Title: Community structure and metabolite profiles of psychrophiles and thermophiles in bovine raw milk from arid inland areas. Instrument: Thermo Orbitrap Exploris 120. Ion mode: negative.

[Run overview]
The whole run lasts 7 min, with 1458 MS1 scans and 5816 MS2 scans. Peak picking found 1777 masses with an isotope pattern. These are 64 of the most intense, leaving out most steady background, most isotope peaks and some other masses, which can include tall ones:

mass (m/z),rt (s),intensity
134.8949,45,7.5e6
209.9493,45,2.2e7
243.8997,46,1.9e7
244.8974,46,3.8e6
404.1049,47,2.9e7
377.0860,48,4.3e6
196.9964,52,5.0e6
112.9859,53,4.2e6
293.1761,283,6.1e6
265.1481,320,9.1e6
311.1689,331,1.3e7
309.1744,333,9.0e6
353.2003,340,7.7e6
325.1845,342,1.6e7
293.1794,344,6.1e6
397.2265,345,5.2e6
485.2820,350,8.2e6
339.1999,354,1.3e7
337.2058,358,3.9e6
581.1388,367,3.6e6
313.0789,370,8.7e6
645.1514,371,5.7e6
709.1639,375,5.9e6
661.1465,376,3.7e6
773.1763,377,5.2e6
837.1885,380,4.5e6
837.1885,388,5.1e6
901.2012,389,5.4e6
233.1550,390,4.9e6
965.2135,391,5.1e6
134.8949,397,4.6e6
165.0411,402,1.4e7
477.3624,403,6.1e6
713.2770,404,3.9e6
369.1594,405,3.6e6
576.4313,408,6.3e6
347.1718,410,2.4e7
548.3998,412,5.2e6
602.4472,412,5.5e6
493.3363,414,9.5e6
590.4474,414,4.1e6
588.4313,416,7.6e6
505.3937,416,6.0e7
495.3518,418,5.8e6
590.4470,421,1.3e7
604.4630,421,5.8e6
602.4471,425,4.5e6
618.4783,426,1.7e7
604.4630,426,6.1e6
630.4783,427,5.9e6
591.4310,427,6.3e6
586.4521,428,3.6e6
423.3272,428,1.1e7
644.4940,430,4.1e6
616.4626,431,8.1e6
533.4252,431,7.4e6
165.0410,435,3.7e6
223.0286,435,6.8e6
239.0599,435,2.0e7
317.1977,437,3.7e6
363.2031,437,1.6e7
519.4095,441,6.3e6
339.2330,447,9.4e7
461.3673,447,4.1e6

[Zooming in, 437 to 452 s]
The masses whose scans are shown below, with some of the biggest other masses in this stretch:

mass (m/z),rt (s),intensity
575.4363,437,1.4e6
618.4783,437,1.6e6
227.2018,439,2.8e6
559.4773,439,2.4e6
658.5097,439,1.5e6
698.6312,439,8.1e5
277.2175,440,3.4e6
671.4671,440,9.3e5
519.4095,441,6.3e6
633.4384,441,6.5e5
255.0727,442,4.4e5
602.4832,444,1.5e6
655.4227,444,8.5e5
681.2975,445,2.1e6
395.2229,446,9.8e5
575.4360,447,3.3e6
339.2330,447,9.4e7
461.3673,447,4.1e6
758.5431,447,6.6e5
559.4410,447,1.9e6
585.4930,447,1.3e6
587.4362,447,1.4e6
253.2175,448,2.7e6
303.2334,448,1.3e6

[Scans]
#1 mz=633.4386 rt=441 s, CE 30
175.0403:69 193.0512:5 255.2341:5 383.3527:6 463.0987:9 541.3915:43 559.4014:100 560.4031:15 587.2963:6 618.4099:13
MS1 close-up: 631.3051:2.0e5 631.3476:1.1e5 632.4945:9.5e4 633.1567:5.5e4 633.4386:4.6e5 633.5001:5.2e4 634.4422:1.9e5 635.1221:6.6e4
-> Ion formula C37H61O8-; adduct and structure open. Class: Cinnamic acids and derivatives.
Assigned peaks:
  559.4014 C34H55O6- (C3H6O2 lost)
  541.3915 C34H53O5- (C3H8O3 lost)
  383.3527 C24H47O3-
  255.2341 C16H31O2-
  193.0512 C10H9O4-
  175.0403 C10H7O3-

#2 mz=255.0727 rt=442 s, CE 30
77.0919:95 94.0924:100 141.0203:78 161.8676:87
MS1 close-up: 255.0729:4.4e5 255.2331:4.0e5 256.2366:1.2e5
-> Tentative composition C8H15O9-.

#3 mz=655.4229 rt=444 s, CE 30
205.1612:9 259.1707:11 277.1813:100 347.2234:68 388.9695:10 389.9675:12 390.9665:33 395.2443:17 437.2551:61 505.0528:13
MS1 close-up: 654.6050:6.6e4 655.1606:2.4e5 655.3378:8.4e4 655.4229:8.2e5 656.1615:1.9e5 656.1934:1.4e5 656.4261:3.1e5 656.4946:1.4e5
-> [M-H]- of C39H60O8; best candidate, uncertain: CC(C)(C)c1cc(CCC(=O)OCC(CO)(CO)COC(=O)CCc2cc(C(C)(C)C)c(O)c(C(C)(C)C)c2)cc(C(C)(C)C)c1O. Class: Benzene and substituted derivatives.
Candidates for C39H60O8 [M-H]-, with the chance of each:
  CC(C)(C)c1cc(CCC(=O)OCC(CO)(CO)COC(=O)CCc2cc(C(C)(C)C)c(O)c(C(C)(C)C)c2)cc(C(C)(C)C)c1O, p=0.61
  none of these, p=0.39
Assigned peaks:
  437.2551 C24H37O7-
  395.2443 C22H35O6-
  347.2234 C21H31O4-
  277.1813 C17H25O3-
  259.1707 C17H23O2-
  205.1612 C14H21O-

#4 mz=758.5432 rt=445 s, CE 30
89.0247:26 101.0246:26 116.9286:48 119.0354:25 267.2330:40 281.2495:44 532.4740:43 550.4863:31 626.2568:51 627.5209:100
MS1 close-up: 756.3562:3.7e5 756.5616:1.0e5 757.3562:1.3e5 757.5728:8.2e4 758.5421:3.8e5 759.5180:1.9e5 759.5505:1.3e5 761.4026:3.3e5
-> Ion formula C41H76NO11-; adduct and structure open. Class: Sphingolipids.
Assigned peaks:
  627.5209 C37H71O7- (C4H5NO4 lost)
  550.4863 C34H64NO4-
  532.4740 C34H62NO3-
  281.2495 C18H33O2-
  267.2330 C17H31O2-
  119.0354 C4H7O4-
  101.0246 C4H5O3-
  89.0247 C3H5O3-

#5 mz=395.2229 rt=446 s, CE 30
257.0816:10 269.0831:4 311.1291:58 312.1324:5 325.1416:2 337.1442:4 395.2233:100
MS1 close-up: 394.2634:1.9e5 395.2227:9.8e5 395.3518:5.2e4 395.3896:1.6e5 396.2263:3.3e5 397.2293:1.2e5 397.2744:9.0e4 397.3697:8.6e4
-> Ion formula C25H31O4-; adduct and structure open.
Candidates for C25H32O4 [M-H]-, with the chance of each:
  CC(C)=CCCC(C)=CCc1cc(C2=COC3CC(O)CCC3C2=O)ccc1O, p=0.13
  none of these, p=0.87
Assigned peaks:
  395.2233 precursor
  337.1442 C21H21O4- (C4H10 lost)
  311.1291 C19H19O4- (C6H12 lost)
  269.0831 C16H13O4- (C9H18 lost)
  257.0816 C15H13O4- (C10H18 lost)

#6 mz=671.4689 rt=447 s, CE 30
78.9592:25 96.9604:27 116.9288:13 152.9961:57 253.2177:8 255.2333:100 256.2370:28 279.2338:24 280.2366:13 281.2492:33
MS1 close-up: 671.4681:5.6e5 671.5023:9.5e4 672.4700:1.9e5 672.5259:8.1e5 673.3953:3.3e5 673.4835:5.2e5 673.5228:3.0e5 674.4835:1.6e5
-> Fragments are those of a phosphatidic acid. Mass fits PA 34:2, C37H69O8P, as [M-H]-. Sum composition; the individual chains are not resolved.
Assigned peaks:
  281.2492 C18H33O2-
  279.2338 C18H31O2-
  255.2333 C16H31O2-
  253.2177 C16H29O2-
  152.9961 C3H6O5P-
  78.9592 O3P-

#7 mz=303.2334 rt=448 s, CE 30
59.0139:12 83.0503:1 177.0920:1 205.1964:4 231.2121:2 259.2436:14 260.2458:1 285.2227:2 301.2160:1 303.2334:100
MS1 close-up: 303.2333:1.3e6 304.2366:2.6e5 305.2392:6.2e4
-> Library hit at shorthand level: FA 20:4 | C20H32O2 | [M-H]-.
Assigned peaks:
  303.2334 precursor
  285.2227 C20H29O- (H2O lost)
  259.2436 C19H31- (CO2 lost)
  231.2121 C17H27- (C3H4O2 lost)
  205.1964 C15H25- (C5H6O2 lost)
  177.0920 C11H13O2- (C9H18 lost)
  83.0503 C5H7O-
  59.0139 C2H3O2-

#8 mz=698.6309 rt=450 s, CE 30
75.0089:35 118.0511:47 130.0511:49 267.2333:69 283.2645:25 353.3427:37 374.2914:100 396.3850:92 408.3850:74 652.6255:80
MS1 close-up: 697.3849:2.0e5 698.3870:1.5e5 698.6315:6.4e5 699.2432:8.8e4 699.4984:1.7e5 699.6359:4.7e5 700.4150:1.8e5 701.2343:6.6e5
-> Ion formula C42H84NO6-; adduct and structure open. Class: Sphingolipids.
Assigned peaks:
  652.6255 C41H82NO4- (CH2O2 lost)
  408.3850 C26H50NO2-
  396.3850 C25H50NO2-
  374.2914 C20H40NO5-
  353.3427 C23H45O2-
  283.2645 C18H35O2-
  267.2333 C17H31O2-
  130.0511 C5H8NO3-
  118.0511 C4H8NO3-
  75.0089 C2H3O3-

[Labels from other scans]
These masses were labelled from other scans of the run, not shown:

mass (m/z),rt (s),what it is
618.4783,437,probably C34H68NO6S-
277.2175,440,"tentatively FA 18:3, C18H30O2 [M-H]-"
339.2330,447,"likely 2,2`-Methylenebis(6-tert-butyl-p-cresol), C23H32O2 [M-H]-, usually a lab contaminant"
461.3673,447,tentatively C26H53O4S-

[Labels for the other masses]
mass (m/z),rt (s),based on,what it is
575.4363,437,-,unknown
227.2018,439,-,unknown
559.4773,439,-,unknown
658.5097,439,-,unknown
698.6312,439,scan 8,C42H84NO6-
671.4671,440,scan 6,"PA 34:2, C37H69O8P [M-H]-"
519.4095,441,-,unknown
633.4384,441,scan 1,C37H61O8-
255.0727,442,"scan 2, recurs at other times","tentatively C8H15O9- (perhaps background, or a peak's tail)"
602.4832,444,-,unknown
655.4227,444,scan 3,"tentatively CC(C)(C)c1cc(CCC(=O)OCC(CO)(CO)COC(=O)CCc2cc(C(C)(C)C)c(O)c(C(C)(C)C)c2)cc(C(C)(C)C)c1O, C39H60O8 [M-H]-, usually a lab contaminant"
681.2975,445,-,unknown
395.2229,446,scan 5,C25H31O4-
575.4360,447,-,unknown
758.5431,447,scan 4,C41H76NO11-
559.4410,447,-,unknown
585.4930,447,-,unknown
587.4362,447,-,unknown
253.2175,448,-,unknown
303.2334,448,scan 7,"putatively FA 20:4, C20H32O2 [M-H]-"